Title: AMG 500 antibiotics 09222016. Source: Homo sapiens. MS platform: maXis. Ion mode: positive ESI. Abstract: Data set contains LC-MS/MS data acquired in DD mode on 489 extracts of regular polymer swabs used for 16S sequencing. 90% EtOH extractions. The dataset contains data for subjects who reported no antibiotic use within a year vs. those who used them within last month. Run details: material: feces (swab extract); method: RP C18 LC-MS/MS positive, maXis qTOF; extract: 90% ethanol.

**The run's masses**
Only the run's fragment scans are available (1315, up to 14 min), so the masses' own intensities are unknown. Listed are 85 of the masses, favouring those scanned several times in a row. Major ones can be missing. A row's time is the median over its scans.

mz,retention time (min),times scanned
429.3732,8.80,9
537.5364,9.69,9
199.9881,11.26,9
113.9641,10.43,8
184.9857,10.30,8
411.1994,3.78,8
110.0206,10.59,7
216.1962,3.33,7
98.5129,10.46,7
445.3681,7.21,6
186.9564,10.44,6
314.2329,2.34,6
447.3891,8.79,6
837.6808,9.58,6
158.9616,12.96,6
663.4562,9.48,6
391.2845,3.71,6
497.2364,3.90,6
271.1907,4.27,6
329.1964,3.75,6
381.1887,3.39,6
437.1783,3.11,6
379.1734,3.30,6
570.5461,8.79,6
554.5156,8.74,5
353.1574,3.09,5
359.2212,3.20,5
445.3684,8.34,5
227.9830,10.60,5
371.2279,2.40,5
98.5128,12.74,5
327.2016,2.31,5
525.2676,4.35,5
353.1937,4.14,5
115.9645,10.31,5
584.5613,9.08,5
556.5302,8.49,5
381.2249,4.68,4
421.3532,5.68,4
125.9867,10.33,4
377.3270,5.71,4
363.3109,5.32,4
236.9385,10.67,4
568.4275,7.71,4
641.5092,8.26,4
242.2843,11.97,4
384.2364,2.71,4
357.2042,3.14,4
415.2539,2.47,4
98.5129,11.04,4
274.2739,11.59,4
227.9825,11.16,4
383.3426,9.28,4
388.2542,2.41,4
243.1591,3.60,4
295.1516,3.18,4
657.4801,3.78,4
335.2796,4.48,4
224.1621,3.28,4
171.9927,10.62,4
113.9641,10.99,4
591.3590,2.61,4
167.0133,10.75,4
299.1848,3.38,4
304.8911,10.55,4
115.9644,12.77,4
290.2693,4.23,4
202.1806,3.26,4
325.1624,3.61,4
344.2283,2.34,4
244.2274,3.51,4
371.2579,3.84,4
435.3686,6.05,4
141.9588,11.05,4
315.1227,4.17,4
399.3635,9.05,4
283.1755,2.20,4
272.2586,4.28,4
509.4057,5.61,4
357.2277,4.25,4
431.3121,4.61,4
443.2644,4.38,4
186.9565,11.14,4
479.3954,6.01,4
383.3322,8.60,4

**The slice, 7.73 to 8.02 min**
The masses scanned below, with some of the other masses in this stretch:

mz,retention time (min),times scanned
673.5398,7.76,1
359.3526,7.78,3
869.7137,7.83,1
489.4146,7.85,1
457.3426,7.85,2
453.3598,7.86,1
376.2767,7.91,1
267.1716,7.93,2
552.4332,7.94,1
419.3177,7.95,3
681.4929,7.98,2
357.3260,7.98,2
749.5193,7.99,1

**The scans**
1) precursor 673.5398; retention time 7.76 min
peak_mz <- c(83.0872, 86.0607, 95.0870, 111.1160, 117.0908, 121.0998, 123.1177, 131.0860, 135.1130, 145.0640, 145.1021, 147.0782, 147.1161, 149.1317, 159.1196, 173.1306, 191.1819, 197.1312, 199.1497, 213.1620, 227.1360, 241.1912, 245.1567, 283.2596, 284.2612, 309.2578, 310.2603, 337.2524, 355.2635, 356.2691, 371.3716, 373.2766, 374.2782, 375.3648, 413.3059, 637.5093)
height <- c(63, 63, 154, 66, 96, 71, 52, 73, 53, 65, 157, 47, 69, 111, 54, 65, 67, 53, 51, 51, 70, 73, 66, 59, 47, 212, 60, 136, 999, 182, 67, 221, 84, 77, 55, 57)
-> Likely formula C42H72O6 ([M+H]+, ion C42H73O6+).
Possible structures for C42H72O6 [M+H]+ (probability): CCCCCCC(O)CCCCCCCCCCC(=O)OC1CCC2(C)C(CCC3C2CC(=O)C2(C)C(C(C)CCC(=O)O)CCC32)C1 (in silico): 6% | CCCCCCCCC=CCCCCCCCC(=O)OC1CCC2(C)C(C1)CC(O)C1C2CC(O)C2(C)C(C(C)CCC(=O)O)CCC12: 4% | CCCCCCC(O)CCCCCCCCCCC(=O)OC1CCC2(C)C(C1)C(=O)CC1C2CCC2(C)C(C(C)CCC(=O)O)CCC12 (in silico): 3% | CCCCCCC(CCCCCCCCCCC(=O)O)OC(=O)CCC(C)C1CCC2C3CCC4CC(O)CCC4(C)C3CC(=O)C12C (in silico): 3% | something else: 84%
Assigned peaks: 111.1160 C8H15+ | 117.0908 C6H13O2+ | 123.1177 C9H15+ | 131.0860 C10H11+ | 145.0640 C10H9O+ | 145.1021 C11H13+ | 147.1161 C11H15+ | 149.1317 C11H17+ | 199.1497 C15H19+ | 309.2578 C23H33+ | 337.2524 C24H33O+ | 355.2635 C24H35O2+ | 373.2766 C24H37O3+ | 375.3648 C26H47O+ | 413.3059 C27H41O3+

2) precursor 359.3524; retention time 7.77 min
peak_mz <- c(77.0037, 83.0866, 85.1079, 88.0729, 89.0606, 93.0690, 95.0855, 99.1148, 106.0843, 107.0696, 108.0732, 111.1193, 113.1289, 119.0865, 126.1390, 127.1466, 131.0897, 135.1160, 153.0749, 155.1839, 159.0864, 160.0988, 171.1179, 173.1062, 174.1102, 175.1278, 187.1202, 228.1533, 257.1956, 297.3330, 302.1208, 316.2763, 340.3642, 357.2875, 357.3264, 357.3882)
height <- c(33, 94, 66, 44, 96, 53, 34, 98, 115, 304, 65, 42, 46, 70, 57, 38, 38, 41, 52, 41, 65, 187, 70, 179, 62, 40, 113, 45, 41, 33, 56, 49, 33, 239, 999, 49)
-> Ion formula C22H47O3+; adduct and structure open. A better scan would help confirm this. Some main peaks are unassigned, so the spectrum may be mixed.

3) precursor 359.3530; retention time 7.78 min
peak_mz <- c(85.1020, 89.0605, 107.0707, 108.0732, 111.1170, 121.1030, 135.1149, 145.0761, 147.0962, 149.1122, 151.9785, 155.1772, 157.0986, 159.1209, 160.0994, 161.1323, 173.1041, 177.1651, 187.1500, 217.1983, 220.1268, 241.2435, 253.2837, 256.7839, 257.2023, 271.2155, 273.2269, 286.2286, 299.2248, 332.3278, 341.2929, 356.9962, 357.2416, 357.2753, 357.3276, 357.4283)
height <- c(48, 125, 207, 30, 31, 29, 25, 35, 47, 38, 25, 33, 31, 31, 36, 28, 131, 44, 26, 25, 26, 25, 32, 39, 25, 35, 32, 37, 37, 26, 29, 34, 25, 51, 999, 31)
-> Ion formula C22H47O3+; adduct and structure open. A better scan would help confirm this. Some main peaks are unassigned, so the spectrum may be mixed.

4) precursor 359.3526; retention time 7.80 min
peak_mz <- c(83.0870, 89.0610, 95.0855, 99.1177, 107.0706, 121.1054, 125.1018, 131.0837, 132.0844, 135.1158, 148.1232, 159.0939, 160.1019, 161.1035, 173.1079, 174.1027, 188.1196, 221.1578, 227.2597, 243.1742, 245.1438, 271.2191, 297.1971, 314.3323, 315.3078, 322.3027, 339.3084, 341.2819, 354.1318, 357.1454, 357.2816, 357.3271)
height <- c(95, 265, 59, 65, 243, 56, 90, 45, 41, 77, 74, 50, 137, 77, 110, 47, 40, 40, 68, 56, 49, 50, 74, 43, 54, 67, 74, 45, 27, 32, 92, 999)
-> Ion formula C22H47O3+; adduct and structure open. A better scan would help confirm this. Some main peaks are unassigned, so the spectrum may be mixed.

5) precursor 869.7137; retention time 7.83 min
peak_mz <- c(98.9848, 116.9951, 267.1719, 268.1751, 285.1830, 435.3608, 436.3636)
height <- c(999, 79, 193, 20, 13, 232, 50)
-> Likely formula C24H51O4P ([2M+H]+, ion C48H103O8P2+). This ion alone may not settle the call.
Assigned peaks: 98.9848 H4O4P+ | 267.1719 C12H28O4P+

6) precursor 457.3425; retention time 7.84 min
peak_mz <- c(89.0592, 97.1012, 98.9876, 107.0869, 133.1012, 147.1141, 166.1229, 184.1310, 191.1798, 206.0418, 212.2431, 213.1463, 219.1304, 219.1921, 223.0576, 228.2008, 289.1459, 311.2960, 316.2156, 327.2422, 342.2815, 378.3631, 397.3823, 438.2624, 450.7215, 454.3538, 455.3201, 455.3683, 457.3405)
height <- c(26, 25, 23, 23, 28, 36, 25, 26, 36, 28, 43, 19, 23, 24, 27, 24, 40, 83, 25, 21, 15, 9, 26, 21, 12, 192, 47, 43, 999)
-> Comes out with scan 5, and together they fit one molecule, C24H51O4P, as [2M+H]+ there and [M+Na]+ here. The ion is then C24H51NaO4P+.

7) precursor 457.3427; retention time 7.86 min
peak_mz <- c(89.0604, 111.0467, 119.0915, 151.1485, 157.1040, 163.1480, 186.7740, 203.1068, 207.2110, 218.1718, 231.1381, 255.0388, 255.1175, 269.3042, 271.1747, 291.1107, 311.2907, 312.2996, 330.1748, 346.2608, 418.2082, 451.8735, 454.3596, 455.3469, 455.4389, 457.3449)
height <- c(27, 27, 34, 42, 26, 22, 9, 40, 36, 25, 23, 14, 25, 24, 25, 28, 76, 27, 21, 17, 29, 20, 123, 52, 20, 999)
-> Comes out with scan 5, and the two masses fit one molecule, C24H51O4P, as [2M+H]+ there and [M+Na]+ here. Without that clue: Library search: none. No confident formula. Low-mass fragments fit 163.1480 C12H19+, 151.1485 C11H19+, 89.0604 C4H9O2+. Possible markers: 89.0604 (polyethylene glycol unit).

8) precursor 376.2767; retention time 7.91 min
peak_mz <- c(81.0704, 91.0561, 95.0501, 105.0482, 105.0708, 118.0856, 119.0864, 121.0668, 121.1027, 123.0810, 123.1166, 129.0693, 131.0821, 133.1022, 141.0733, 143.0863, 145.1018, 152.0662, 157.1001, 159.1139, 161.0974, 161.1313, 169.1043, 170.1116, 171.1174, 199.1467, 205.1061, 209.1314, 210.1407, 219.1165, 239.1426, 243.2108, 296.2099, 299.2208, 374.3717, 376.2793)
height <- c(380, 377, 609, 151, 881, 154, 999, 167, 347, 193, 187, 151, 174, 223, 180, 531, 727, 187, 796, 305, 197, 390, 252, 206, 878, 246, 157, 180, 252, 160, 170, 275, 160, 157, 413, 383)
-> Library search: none. No confident formula. Low-mass fragments fit 171.1174 C13H15+, 145.1018 C11H13+, 143.0863 C11H11+, 133.1022 C10H13+, 129.0693 C10H9+, 123.1166 C9H15+, 123.0810 C8H11O+, 119.0864 C9H11+, 118.0856 C5H12NO2+, 105.0708 C8H9+, 95.0501 C6H7O+, 81.0704 C6H9+.

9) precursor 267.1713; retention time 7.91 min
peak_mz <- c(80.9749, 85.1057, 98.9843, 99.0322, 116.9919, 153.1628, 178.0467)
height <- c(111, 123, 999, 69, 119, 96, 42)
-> Likely formula C12H27O4P ([M+H]+, ion C12H28O4P+). A better scan would help confirm this.
Possible structures for C12H27O4P [M+H]+ (probability): Triisobutyl phosphate, CC(C)COP(=O)(OCC(C)C)OCC(C)C: 15% | Tributyl phosphate, CCCCOP(=O)(OCCCC)OCCCC: 6% | something else: 79%
Assigned peaks: 98.9843 H4O4P+

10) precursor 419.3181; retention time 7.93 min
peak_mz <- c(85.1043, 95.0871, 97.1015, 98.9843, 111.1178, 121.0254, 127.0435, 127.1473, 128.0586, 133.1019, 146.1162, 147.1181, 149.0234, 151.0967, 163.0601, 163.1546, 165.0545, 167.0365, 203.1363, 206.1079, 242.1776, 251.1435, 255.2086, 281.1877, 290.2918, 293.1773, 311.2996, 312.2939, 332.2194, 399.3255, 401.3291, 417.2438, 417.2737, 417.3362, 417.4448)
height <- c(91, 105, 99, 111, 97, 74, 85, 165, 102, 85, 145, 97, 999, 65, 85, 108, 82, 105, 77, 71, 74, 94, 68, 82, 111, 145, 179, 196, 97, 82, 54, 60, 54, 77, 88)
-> Ion formula C26H43O4+; adduct and structure open. A better scan would help confirm this.

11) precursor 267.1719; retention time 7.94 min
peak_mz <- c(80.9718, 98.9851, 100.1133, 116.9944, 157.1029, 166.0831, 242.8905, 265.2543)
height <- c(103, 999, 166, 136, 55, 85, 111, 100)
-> Likely formula C12H27O4P ([M+H]+, ion C12H28O4P+). A better scan would help confirm this.
Possible structures for C12H27O4P [M+H]+ (probability): Triisobutyl phosphate, CC(C)COP(=O)(OCC(C)C)OCC(C)C: 16% | Tributyl phosphate, CCCCOP(=O)(OCCCC)OCCCC: 7% | something else: 77%
Assigned peaks: 98.9851 H4O4P+

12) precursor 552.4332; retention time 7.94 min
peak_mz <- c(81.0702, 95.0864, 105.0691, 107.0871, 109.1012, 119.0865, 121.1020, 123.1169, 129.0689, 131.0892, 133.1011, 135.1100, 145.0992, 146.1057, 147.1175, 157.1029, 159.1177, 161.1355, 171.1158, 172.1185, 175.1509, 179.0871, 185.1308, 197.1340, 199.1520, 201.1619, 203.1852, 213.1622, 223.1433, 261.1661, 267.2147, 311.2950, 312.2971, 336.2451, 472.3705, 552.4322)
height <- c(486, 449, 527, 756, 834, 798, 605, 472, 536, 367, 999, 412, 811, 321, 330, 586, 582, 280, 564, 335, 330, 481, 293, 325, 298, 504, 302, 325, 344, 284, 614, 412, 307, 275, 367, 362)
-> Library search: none. No confident formula. Low-mass fragments fit 172.1185 C6H14N5O+, 159.1177 C12H15+, 147.1175 C11H15+, 133.1011 C10H13+, 123.1169 C9H15+, 121.1020 C9H13+, 119.0865 C9H11+, 109.1012 C8H13+, 95.0864 C7H11+, 81.0702 C6H9+.

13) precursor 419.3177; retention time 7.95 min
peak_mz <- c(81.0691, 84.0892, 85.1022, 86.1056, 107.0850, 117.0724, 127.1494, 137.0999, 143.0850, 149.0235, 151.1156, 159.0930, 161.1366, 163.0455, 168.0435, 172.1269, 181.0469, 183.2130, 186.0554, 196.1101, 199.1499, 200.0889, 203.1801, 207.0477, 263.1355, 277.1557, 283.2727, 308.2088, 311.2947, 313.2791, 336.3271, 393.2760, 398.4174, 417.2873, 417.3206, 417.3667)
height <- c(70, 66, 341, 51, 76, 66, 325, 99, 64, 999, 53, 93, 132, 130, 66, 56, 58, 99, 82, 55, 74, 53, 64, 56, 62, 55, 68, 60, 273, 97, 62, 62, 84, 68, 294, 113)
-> Best ion formula, uncertain: C26H43O4+. Likely class: Benzene and substituted derivatives.
Possible structures for C26H42O4 [M+H]+ (probability): Diisononyl phthalate, CC(C)CCCCCCOC(=O)c1ccccc1C(=O)OCCCCCCC(C)C: 10% | something else: 90%
Assigned peaks: 81.0691 C6H9+ | 85.1022 C6H13+ | 107.0850 C8H11+ | 127.1494 C9H19+ | 143.0850 C11H11+ | 149.0235 C8H5O3+ | 203.1801 C15H23+ | 311.2947 C20H39O2+

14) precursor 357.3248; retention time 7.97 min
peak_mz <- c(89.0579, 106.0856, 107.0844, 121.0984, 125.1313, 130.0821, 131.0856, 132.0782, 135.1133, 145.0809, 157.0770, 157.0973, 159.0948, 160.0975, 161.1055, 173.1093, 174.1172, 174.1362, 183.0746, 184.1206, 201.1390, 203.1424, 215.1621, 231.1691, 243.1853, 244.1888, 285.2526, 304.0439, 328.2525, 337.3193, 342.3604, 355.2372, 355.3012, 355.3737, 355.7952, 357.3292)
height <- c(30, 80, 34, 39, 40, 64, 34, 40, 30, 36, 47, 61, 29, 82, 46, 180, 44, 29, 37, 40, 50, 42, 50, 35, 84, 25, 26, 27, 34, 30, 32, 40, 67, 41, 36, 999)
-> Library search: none. No confident formula. Losses from the precursor: HF to 337.3193. Low-mass fragments fit 131.0856 C10H11+, 106.0856 C4H12NO2+.

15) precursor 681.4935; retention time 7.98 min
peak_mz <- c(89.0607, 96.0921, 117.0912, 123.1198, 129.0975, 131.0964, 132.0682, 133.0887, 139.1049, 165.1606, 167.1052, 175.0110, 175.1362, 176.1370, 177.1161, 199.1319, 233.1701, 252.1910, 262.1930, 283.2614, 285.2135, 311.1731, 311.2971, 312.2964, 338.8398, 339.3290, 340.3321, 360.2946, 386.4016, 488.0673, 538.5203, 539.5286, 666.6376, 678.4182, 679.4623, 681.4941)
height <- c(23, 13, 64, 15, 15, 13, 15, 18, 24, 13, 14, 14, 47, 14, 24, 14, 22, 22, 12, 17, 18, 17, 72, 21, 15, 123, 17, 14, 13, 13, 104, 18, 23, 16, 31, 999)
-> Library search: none. No confident formula. Low-mass fragments fit 89.0607 C4H9O2+. Possible markers: 89.0607 (polyethylene glycol unit).

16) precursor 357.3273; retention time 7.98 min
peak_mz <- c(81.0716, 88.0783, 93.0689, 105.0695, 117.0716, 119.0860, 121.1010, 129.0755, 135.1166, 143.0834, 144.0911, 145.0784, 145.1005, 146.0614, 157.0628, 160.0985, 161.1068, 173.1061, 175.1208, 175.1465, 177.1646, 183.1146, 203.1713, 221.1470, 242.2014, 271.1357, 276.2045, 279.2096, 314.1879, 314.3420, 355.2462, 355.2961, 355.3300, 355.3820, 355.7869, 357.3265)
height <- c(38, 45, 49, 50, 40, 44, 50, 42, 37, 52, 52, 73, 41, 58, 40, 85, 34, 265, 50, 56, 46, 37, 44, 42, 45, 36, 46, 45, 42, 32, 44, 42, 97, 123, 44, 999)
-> Best ion formula, uncertain: C24H41N2+.

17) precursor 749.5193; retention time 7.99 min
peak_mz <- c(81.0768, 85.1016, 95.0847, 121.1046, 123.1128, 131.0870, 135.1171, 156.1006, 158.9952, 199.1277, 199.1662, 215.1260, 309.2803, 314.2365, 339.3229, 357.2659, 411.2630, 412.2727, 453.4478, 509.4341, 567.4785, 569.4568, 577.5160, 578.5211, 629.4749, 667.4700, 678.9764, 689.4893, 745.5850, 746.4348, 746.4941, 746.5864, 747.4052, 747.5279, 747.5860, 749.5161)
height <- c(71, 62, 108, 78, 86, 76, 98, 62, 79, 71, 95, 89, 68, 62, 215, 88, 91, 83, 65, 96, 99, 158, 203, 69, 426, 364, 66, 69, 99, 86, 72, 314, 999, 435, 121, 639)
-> Best ion formula, uncertain: C43H73O10+.

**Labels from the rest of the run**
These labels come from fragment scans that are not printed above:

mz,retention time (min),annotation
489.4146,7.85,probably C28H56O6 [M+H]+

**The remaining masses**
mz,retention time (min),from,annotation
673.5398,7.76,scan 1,probably C42H72O6 [M+H]+
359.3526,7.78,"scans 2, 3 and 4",probably C22H47O3+ (the spectrum may be mixed)
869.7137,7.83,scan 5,probably C24H51O4P [2M+H]+
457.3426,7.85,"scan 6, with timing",probably [M+Na]+ of the molecule that gives 869.7137 (C24H51O4P)
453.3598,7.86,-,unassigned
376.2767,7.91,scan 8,unassigned
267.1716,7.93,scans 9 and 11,probably C12H27O4P [M+H]+
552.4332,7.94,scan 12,unassigned
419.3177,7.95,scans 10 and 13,probably C26H43O4+
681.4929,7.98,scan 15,unassigned
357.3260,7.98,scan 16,tentatively C24H41N2+
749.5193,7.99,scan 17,tentatively C43H73O10+

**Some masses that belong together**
- At 7.83 min, 2 masses probably come from one molecule, C24H51O4P: 869.7137 [2M+H]+ and 457.3426 [M+Na]+.